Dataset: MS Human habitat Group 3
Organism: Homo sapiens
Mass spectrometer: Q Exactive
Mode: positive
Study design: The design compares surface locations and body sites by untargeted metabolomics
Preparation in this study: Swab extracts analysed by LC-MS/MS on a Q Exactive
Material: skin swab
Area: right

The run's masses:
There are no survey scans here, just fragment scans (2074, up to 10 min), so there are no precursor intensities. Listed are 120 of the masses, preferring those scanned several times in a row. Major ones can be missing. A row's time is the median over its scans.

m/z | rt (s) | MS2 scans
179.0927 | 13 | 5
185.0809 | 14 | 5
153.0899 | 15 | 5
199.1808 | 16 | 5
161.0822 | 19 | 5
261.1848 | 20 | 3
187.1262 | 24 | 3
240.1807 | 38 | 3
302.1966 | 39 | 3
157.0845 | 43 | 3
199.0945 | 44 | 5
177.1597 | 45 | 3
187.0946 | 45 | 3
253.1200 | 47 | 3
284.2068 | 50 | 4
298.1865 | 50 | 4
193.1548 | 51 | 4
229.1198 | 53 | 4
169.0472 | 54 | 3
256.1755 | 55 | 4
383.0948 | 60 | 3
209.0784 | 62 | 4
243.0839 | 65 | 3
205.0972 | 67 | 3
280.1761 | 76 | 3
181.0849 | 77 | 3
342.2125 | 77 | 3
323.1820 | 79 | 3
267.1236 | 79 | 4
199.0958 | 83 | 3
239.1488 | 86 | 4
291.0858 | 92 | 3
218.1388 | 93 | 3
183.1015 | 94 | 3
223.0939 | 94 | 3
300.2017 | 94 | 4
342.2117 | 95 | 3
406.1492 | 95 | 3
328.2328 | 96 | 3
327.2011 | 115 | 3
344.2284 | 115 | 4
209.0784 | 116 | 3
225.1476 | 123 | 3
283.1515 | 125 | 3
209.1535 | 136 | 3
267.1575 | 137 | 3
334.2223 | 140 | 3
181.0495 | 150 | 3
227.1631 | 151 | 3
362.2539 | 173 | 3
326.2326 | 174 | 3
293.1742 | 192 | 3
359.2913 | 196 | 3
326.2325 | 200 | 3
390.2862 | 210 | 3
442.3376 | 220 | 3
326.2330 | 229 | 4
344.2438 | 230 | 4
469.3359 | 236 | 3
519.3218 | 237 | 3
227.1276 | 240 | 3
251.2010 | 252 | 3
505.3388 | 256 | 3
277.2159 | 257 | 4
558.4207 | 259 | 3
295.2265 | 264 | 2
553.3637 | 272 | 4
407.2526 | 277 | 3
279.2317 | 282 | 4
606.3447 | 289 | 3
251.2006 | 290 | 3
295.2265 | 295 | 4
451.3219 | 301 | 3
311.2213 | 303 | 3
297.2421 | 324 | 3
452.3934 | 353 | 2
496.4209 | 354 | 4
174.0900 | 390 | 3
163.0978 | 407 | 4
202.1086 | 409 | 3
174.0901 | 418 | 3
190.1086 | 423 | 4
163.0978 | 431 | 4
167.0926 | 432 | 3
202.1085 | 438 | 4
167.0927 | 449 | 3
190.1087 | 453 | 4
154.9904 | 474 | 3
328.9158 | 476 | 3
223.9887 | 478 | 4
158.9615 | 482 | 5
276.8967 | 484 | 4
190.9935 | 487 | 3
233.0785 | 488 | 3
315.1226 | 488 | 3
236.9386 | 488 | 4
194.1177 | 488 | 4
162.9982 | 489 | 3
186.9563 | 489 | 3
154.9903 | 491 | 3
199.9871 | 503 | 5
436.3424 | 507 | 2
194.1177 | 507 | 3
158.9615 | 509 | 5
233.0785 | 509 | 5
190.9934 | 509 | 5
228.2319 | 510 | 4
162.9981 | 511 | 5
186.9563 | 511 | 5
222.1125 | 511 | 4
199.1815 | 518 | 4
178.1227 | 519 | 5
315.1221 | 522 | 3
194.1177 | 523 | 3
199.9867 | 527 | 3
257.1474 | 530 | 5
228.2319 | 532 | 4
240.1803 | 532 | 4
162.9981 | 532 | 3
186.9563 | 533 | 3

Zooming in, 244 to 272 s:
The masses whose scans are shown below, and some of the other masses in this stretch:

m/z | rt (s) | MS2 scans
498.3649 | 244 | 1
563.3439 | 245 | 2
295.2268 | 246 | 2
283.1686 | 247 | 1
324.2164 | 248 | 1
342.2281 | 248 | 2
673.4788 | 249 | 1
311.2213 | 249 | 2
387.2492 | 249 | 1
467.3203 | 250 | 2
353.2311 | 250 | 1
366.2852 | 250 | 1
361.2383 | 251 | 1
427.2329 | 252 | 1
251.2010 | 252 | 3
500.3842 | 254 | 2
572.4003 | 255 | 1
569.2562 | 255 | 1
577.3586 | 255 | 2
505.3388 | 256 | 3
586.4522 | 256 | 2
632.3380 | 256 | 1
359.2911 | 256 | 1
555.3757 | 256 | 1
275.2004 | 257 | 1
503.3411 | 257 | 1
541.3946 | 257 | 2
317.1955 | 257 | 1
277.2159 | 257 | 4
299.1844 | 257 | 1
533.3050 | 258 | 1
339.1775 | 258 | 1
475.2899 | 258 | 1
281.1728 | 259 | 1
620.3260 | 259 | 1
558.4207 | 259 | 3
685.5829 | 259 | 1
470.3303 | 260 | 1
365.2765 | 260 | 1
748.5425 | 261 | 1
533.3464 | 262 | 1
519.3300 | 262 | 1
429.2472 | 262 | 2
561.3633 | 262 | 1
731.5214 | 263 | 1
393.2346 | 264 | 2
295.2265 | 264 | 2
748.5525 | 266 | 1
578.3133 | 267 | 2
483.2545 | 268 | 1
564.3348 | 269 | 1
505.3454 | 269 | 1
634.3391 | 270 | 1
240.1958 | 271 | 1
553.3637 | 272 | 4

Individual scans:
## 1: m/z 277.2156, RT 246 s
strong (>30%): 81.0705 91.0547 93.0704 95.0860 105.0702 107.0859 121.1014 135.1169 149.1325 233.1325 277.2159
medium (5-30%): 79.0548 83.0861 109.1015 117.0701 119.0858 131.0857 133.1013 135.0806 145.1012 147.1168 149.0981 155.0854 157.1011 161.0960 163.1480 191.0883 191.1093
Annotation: The ion is best explained as C18H29O2+.
Annotated peaks: 79.0548 C6H7+ (C12H22O2 lost); 81.0705 C6H9+ (C12H20O2 lost); 83.0861 C6H11+ (C12H18O2 lost); 91.0547 C7H7+ (C11H22O2 lost); 93.0704 C7H9+ (C11H20O2 lost); 95.0860 C7H11+ (C11H18O2 lost); 105.0702 C8H9+ (C10H20O2 lost); 107.0859 C8H11+ (C10H18O2 lost); 109.1015 C8H13+ (C10H16O2 lost); 117.0701 C9H9+ (C9H20O2 lost); 119.0858 C9H11+ (C9H18O2 lost); 121.1014 C9H13+ (C9H16O2 lost); 131.0857 C10H11+ (C8H18O2 lost); 135.0806 C9H11O+ (C9H18O lost); 135.1169 C10H15+ (C8H14O2 lost); 145.1012 C11H13+ (C7H16O2 lost); 147.1168 C11H15+ (C7H14O2 lost); 149.1325 C11H17+ (C7H12O2 lost); 161.0960 C11H13O+ (C7H16O lost); 163.1480 C12H19+ (C6H10O2 lost); 277.2159 C18H29O2+ (precursor)

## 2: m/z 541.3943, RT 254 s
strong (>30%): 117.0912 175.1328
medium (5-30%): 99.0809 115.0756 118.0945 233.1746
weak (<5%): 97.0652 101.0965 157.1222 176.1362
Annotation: Tentatively PPG (9), CC(O)COC(C)COC(C)COC(C)COC(C)COC(C)COC(C)COC(C)COC(C)CO (C27H56O10, [M+H]+).
Annotated peaks: 99.0809 C6H11O+; 101.0965 C6H13O+; 115.0756 C6H11O2+; 117.0912 C6H13O2+; 175.1328 C9H19O3+; 233.1746 C12H25O4+
Ranked candidates for C27H56O10 [M+H]+: PPG (9), CC(O)COC(C)COC(C)COC(C)COC(C)COC(C)COC(C)COC(C)COC(C)CO 0.67; something else 0.33

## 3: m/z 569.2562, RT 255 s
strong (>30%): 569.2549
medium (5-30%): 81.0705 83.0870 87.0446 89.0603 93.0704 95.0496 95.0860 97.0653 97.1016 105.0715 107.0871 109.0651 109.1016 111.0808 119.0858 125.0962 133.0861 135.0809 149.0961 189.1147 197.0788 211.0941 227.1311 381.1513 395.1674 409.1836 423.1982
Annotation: Precursor loses C6H10O4 to 423.1982. By mass alone: 135.0809 C9H11O+, 119.0858 C9H11+, 111.0808 C7H11O+, 109.1016 C8H13+, 109.0651 C7H9O+, 97.1016 C7H13+, 97.0653 C6H9O+, 95.0860 C7H11+, 95.0496 C6H7O+, 93.0704 C7H9+, 89.0603 C4H9O2+, 87.0446 C4H7O2+, 81.0705 C6H9+. Possible markers: 89.0603 (polyethylene glycol unit). No formula scored well. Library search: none.

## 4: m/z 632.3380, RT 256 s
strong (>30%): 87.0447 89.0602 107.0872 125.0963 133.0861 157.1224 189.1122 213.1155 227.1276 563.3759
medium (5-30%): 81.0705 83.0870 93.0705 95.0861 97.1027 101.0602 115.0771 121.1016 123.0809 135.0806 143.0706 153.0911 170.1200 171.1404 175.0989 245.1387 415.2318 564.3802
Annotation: By mass alone: 143.0706 C7H11O3+, 125.0963 C8H13O+, 123.0809 C8H11O+, 121.1016 C9H13+, 101.0602 C5H9O2+, 95.0861 C7H11+, 93.0705 C7H9+, 89.0602 C4H9O2+, 87.0447 C4H7O2+, 81.0705 C6H9+. Possible markers: 89.0602 (polyethylene glycol unit). No formula scored well. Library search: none.

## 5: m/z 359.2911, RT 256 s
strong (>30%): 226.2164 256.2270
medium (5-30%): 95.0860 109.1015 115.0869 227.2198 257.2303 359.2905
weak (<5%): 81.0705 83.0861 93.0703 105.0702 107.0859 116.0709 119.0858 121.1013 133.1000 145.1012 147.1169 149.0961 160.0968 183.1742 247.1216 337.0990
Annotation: By mass alone: 115.0869 C5H11N2O+, 109.1015 C8H13+, 95.0860 C7H11+. Formula candidates: C19H39N2O4+, score 0.15. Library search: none. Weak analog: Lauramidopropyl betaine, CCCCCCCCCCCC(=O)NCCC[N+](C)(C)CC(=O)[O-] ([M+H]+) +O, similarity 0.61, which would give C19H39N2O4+.

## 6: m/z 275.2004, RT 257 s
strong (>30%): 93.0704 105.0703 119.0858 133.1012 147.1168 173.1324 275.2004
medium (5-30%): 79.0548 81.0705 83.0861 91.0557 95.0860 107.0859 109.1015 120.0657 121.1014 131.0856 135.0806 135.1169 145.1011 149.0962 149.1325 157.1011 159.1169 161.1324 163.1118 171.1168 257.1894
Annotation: Ion formula C18H27O2+; adduct and structure open.
Annotated peaks: 79.0548 C6H7+ (C12H20O2 lost); 81.0705 C6H9+ (C12H18O2 lost); 83.0861 C6H11+ (C12H16O2 lost); 93.0704 C7H9+ (C11H18O2 lost); 95.0860 C7H11+ (C11H16O2 lost); 105.0703 C8H9+ (C10H18O2 lost); 107.0859 C8H11+ (C10H16O2 lost); 109.1015 C8H13+ (C10H14O2 lost); 119.0858 C9H11+ (C9H16O2 lost); 121.1014 C9H13+ (C9H14O2 lost); 131.0856 C10H11+ (C8H16O2 lost); 135.0806 C9H11O+ (C9H16O lost); 135.1169 C10H15+ (C8H12O2 lost); 145.1011 C11H13+ (C7H14O2 lost); 147.1168 C11H15+ (C7H12O2 lost); 149.0962 C10H13O+ (C8H14O lost); 149.1325 C11H17+ (C7H10O2 lost); 157.1011 C12H13+ (C6H14O2 lost); 159.1169 C12H15+ (C6H12O2 lost); 161.1324 C12H17+ (C6H10O2 lost); 163.1118 C11H15O+ (C7H12O lost); 171.1168 C13H15+ (C5H12O2 lost); 173.1324 C13H17+ (C5H10O2 lost); 257.1894 C18H25O+ (H2O lost); 275.2004 C18H27O2+ (precursor)

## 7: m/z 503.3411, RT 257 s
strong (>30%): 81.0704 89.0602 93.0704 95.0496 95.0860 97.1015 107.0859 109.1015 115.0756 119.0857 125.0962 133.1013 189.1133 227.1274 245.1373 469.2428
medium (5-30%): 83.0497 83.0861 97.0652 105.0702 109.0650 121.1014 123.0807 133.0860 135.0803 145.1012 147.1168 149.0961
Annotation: By mass alone: 147.1168 C11H15+, 145.1012 C11H13+, 123.0807 C8H11O+, 121.1014 C9H13+, 119.0857 C9H11+, 115.0756 C6H11O2+, 109.1015 C8H13+, 109.0650 C7H9O+, 107.0859 C8H11+, 105.0702 C8H9+, 97.1015 C7H13+, 97.0652 C6H9O+, 95.0860 C7H11+, 95.0496 C6H7O+, 93.0704 C7H9+, 89.0602 C4H9O2+, 83.0861 C6H11+, 83.0497 C5H7O+, 81.0704 C6H9+. Possible markers: 89.0602 (polyethylene glycol unit). Formula candidates: C27H51O6S+, score 0.10. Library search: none.

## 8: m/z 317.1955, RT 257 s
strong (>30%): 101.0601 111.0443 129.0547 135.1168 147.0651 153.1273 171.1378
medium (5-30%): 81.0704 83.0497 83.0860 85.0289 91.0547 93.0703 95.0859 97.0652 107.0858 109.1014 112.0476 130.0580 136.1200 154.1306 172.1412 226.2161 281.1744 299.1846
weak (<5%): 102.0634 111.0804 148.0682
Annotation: Likely formula C16H28O6 ([M+H]+, ion C16H29O6+).
Annotated peaks: 81.0704 C6H9+; 83.0497 C5H7O+; 83.0860 C6H11+; 85.0289 C4H5O2+; 91.0547 C7H7+; 93.0703 C7H9+; 95.0859 C7H11+; 97.0652 C6H9O+; 101.0601 C5H9O2+; 107.0858 C8H11+; 109.1014 C8H13+; 111.0443 C6H7O2+; 111.0804 C7H11O+; 129.0547 C6H9O3+ (C10H20O3 lost); 135.1168 C10H15+ (C6H14O6 lost); 147.0651 C6H11O4+ (C10H18O2 lost); 153.1273 C10H17O+ (C6H12O5 lost); 171.1378 C10H19O2+ (C6H10O4 lost); 281.1744 C16H25O4+ (2 H2O lost); 299.1846 C16H27O5+ (H2O lost)

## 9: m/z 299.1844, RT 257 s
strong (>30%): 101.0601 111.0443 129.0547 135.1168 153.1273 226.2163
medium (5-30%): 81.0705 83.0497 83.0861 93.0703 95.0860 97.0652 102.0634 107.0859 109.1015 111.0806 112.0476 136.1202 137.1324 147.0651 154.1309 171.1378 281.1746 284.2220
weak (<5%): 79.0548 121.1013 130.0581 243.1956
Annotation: Comes out with scan 8, and together they fit one molecule, C16H28O6, as [M+H]+ there and [M+H-H2O]+ here. So this ion is probably C16H27O5+.
Annotated peaks: 79.0548 C6H7+; 81.0705 C6H9+; 83.0497 C5H7O+; 83.0861 C6H11+; 93.0703 C7H9+; 95.0860 C7H11+; 97.0652 C6H9O+; 101.0601 C5H9O2+ (C11H18O3 lost); 107.0859 C8H11+ (C8H16O5 lost); 109.1015 C8H13+ (C8H14O5 lost); 111.0443 C6H7O2+ (C10H20O3 lost); 111.0806 C7H11O+ (C9H16O4 lost); 121.1013 C9H13+ (C7H14O5 lost); 129.0547 C6H9O3+ (C10H18O2 lost); 135.1168 C10H15+ (C6H12O5 lost); 137.1324 C10H17+ (C6H10O5 lost); 147.0651 C6H11O4+ (C10H16O lost); 153.1273 C10H17O+ (C6H10O4 lost); 171.1378 C10H19O2+ (C6H8O3 lost); 243.1956 C14H27O3+ (C2O2 lost); 281.1746 C16H25O4+ (H2O lost)

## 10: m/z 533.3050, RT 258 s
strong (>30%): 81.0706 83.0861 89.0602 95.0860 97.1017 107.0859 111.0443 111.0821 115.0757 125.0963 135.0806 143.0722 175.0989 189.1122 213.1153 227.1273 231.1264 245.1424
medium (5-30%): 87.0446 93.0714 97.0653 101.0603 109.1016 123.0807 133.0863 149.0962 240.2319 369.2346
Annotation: By mass alone: 125.0963 C8H13O+, 123.0807 C8H11O+, 115.0757 C6H11O2+, 111.0443 C6H7O2+, 109.1016 C8H13+, 107.0859 C8H11+, 101.0603 C5H9O2+, 97.1017 C7H13+, 97.0653 C6H9O+, 95.0860 C7H11+, 89.0602 C4H9O2+, 87.0446 C4H7O2+, 83.0861 C6H11+, 81.0706 C6H9+. Possible markers: 89.0602 (polyethylene glycol unit). No formula scored well. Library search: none.

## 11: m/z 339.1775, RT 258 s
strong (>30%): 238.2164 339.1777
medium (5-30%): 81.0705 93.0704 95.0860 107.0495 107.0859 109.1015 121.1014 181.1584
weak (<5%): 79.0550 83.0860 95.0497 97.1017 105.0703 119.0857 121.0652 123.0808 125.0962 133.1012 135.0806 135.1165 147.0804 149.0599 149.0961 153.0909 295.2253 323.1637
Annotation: Elutes with scan 8, and the two masses fit one molecule, C16H28O6, as [M+H]+ there and [M+Na]+ here. The ion is then C16H28NaO6+.

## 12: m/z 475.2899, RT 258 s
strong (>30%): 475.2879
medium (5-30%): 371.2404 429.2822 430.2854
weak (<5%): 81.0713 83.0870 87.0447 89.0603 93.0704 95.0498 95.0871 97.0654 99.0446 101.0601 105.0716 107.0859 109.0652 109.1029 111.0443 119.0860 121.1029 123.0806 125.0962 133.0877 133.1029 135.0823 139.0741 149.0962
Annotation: Best ion formula, uncertain: C22H44NaO9+. This ion alone may not settle the call.
Annotated peaks: 87.0447 C4H7O2+; 89.0603 C4H9O2+; 93.0704 C7H9+; 95.0498 C6H7O+; 97.0654 C6H9O+; 99.0446 C5H7O2+; 101.0601 C5H9O2+; 107.0859 C8H11+; 109.0652 C7H9O+; 111.0443 C6H7O2+; 119.0860 C9H11+; 123.0806 C8H11O+; 125.0962 C8H13O+; 139.0741 C6H12NaO2+; 149.0962 C10H13O+; 371.2404 C18H36NaO6+ (C4H8O3 lost); 429.2822 C21H42NaO7+ (CH2O2 lost); 475.2879 C22H44NaO9+ (precursor)

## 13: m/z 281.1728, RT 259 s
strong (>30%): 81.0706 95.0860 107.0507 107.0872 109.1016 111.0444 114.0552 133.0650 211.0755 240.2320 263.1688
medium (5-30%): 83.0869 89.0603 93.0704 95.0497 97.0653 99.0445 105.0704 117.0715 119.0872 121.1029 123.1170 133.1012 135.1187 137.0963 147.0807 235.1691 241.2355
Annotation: Likely formula C16H24O4 ([M+H]+, ion C16H25O4+).
Annotated peaks: 81.0706 C6H9+; 93.0704 C7H9+ (C9H16O4 lost); 95.0497 C6H7O+ (C10H18O3 lost); 95.0860 C7H11+ (C9H14O4 lost); 97.0653 C6H9O+ (C10H16O3 lost); 99.0445 C5H7O2+ (C11H18O2 lost); 105.0704 C8H9+ (C8H16O4 lost); 109.1016 C8H13+ (C8H12O4 lost); 111.0444 C6H7O2+ (C10H18O2 lost); 123.1170 C9H15+ (C7H10O4 lost); 133.0650 C9H9O+ (C7H16O3 lost); 137.0963 C9H13O+ (C7H12O3 lost); 147.0807 C10H11O+ (C6H14O3 lost); 235.1691 C15H23O2+ (CH2O2 lost)
Ranked candidates for C16H24O4 [M+H]+: CC1CCCC=CC2CC(O)CC2C(O)C=CC(=O)O1 0.14; 10-(4-hydroxyphenoxy)decanoic acid, O=C(O)CCCCCCCCCOc1ccc(O)cc1 0.04; something else 0.82

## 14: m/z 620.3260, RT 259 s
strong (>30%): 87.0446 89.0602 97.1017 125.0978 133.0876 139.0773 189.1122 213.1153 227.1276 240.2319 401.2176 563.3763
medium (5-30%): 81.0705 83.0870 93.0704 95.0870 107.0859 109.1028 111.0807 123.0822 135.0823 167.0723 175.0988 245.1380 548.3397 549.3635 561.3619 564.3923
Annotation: By mass alone: 111.0807 C7H11O+, 107.0859 C8H11+, 97.1017 C7H13+, 93.0704 C7H9+, 89.0602 C4H9O2+, 87.0446 C4H7O2+, 81.0705 C6H9+. Possible markers: 89.0602 (polyethylene glycol unit). No formula scored well. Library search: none.

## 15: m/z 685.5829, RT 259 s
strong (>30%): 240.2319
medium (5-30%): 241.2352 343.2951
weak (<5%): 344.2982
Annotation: Ion formula C38H77N4O6+; adduct and structure open.
Annotated peaks: 240.2319 C15H30NO+; 343.2951 C19H39N2O3+

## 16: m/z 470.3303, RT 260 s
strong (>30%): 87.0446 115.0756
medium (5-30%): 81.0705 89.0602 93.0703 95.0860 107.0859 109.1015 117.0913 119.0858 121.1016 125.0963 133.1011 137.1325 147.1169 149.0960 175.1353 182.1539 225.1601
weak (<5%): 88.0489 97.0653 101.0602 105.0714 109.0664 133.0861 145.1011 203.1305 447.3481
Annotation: Likely formula C22H44O9 ([M+NH4]+, ion C22H48NO9+).
Annotated peaks: 81.0705 C6H9+; 87.0446 C4H7O2+; 89.0602 C4H9O2+; 93.0703 C7H9+; 95.0860 C7H11+; 97.0653 C6H9O+; 101.0602 C5H9O2+; 107.0859 C8H11+; 109.1015 C8H13+; 115.0756 C6H11O2+; 117.0913 C6H13O2+; 119.0858 C9H11+; 121.1016 C9H13+; 125.0963 C8H13O+; 137.1325 C10H17+; 147.1169 C11H15+; 149.0960 C10H13O+; 182.1539 C11H20NO+

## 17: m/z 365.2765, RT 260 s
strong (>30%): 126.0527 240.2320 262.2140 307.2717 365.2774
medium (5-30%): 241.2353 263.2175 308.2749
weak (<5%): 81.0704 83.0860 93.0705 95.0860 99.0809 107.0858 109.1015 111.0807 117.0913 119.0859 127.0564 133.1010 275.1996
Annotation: [M+Na]+ of C19H38N2O3; probably Lauramidopropyl betaine, CCCCCCCCCCCC(=O)NCCC[N+](C)(C)CC(=O)[O-] or a near isomer.
Annotated peaks: 81.0704 C6H9+; 95.0860 C7H11+; 126.0527 C4H9NNaO2+; 240.2320 C15H30NO+ (C4H8NNaO2 lost); 262.2140 C15H29NNaO+ (C4H9NO2 lost); 307.2717 C17H36N2NaO+ (C2H2O2 lost); 365.2774 C19H38N2NaO3+ (precursor)

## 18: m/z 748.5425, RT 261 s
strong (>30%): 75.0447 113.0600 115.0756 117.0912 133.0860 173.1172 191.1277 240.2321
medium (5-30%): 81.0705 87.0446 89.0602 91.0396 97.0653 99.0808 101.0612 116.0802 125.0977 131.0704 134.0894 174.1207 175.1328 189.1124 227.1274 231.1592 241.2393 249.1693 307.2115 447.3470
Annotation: Best ion formula, uncertain: C36H78NO14+. This scan alone may not settle the call.
Annotated peaks: 75.0447 C3H7O2+; 81.0705 C6H9+; 87.0446 C4H7O2+; 89.0602 C4H9O2+; 91.0396 C3H7O3+; 97.0653 C6H9O+; 99.0808 C6H11O+; 113.0600 C6H9O2+; 115.0756 C6H11O2+; 117.0912 C6H13O2+; 131.0704 C6H11O3+; 173.1172 C9H17O3+; 175.1328 C9H19O3+; 189.1124 C9H17O4+; 191.1277 C9H19O4+; 227.1274 C12H19O4+; 231.1592 C12H23O4+; 240.2321 C15H30NO+; 249.1693 C12H25O5+; 307.2115 C15H31O6+

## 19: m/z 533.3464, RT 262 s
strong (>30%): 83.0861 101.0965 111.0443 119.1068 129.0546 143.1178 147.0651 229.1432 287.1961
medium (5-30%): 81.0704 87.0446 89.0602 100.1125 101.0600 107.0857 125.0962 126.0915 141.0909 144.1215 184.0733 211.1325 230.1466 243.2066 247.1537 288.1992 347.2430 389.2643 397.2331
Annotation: By mass alone: 119.1068 C6H15O2+, 111.0443 C6H7O2+, 107.0857 C8H11+, 101.0965 C6H13O+, 101.0600 C5H9O2+, 100.1125 C6H14N+, 89.0602 C4H9O2+, 87.0446 C4H7O2+, 83.0861 C6H11+, 81.0704 C6H9+. No formula scored well. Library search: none.

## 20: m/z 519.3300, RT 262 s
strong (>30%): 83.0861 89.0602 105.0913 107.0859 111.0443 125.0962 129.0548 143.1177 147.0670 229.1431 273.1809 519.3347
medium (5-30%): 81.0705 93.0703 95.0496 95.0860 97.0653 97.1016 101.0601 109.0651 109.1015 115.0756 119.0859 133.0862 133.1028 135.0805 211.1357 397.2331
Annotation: By mass alone: 119.0859 C9H11+, 115.0756 C6H11O2+, 111.0443 C6H7O2+, 109.1015 C8H13+, 109.0651 C7H9O+, 107.0859 C8H11+, 105.0913 C5H13O2+, 101.0601 C5H9O2+, 97.1016 C7H13+, 97.0653 C6H9O+, 95.0860 C7H11+, 95.0496 C6H7O+, 93.0703 C7H9+, 89.0602 C4H9O2+, 83.0861 C6H11+, 81.0705 C6H9+. Possible markers: 89.0602 (polyethylene glycol unit). No formula scored well. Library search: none.

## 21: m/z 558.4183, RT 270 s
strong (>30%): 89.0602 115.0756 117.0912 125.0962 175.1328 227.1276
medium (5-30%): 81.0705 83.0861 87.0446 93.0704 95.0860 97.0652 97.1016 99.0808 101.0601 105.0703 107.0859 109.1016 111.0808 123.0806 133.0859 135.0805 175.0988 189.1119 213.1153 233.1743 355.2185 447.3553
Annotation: This mass peaks at the same time as that of scan 2, and the two masses fit one molecule, C27H56O10, as [M+H]+ there and [M+NH4]+ here. So this ion is probably C27H60NO10+.
Annotated peaks: 81.0705 C6H9+; 83.0861 C6H11+; 87.0446 C4H7O2+; 89.0602 C4H9O2+; 93.0704 C7H9+; 95.0860 C7H11+; 97.0652 C6H9O+; 97.1016 C7H13+; 99.0808 C6H11O+; 101.0601 C5H9O2+; 105.0703 C8H9+; 107.0859 C8H11+; 109.1016 C8H13+; 111.0808 C7H11O+; 115.0756 C6H11O2+; 117.0912 C6H13O2+; 123.0806 C8H11O+; 125.0962 C8H13O+; 135.0805 C9H11O+; 175.0988 C11H13NO+•; 175.1328 C9H19O3+; 189.1119 C9H17O4+; 213.1153 C14H15NO+•; 227.1276 C12H19O4+; 233.1743 C12H25O4+
Ranked candidates for C27H56O10 [M+NH4]+: PPG (9), CC(O)COC(C)COC(C)COC(C)COC(C)COC(C)COC(C)COC(C)COC(C)CO 0.16; something else 0.84

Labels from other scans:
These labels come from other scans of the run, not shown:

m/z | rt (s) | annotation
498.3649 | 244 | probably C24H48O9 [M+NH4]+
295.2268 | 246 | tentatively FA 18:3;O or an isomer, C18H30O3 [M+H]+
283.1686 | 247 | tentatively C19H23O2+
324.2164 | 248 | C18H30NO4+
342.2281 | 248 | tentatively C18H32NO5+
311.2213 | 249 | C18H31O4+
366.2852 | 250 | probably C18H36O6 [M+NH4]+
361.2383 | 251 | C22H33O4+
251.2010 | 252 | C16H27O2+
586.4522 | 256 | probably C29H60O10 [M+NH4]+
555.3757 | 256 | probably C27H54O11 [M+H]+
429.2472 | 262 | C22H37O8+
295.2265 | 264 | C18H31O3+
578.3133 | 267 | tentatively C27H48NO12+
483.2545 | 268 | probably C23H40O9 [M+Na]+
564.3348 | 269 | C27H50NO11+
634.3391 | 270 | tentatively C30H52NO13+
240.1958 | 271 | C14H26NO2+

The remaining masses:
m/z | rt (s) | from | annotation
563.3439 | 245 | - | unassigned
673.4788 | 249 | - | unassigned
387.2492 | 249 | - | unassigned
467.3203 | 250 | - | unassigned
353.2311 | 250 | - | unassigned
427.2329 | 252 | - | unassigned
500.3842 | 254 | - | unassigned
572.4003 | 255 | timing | probably [M+NH4]+ of the molecule that gives 555.3757 (C27H54O11)
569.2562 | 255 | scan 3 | unassigned
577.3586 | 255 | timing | probably [M+Na]+ of the molecule that gives 555.3757 (C27H54O11)
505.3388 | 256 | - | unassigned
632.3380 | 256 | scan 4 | unassigned
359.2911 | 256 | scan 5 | unassigned
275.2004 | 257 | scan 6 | C18H27O2+
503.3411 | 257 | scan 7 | unassigned
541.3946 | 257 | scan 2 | tentatively PPG (9), C27H56O10 [M+H]+, usually a lab contaminant
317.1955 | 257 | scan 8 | probably C16H28O6 [M+H]+
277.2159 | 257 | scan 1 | C18H29O2+
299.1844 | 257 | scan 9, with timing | probably [M+H-H2O]+ of the molecule that gives 317.1955 (C16H28O6)
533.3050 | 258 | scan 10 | unassigned
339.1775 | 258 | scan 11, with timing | probably [M+Na]+ of the molecule that gives 317.1955 (C16H28O6)
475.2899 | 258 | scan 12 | tentatively C22H44NaO9+
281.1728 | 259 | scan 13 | probably C16H24O4 [M+H]+
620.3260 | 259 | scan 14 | unassigned
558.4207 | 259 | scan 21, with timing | probably [M+NH4]+ of the molecule that gives 541.3946 (tentatively PPG (9)), usually a lab contaminant
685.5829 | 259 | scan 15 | C38H77N4O6+
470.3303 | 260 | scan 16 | probably C22H44O9 [M+NH4]+
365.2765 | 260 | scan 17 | likely Lauramidopropyl betaine or an isomer, C19H38N2O3 [M+Na]+, usually a lab contaminant
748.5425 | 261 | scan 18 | tentatively C36H78NO14+
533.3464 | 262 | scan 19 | unassigned
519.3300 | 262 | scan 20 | unassigned
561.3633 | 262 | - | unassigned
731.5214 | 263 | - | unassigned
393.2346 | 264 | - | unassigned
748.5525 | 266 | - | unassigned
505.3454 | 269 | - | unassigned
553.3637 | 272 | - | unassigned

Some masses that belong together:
- At 256 s, 3 masses probably come from one molecule, C27H54O11: 555.3757 [M+H]+, 577.3586 [M+Na]+ and 572.4003 [M+NH4]+.
- At 257 s, 2 masses probably come from one molecule, tentatively PPG (9) (C27H56O10), usually a lab contaminant: 541.3946 [M+H]+ and 558.4207 [M+NH4]+.
- At 257 s, 3 masses probably come from one molecule, C16H28O6: 317.1955 [M+H]+, 339.1775 [M+Na]+ and 299.1844 [M+H-H2O]+.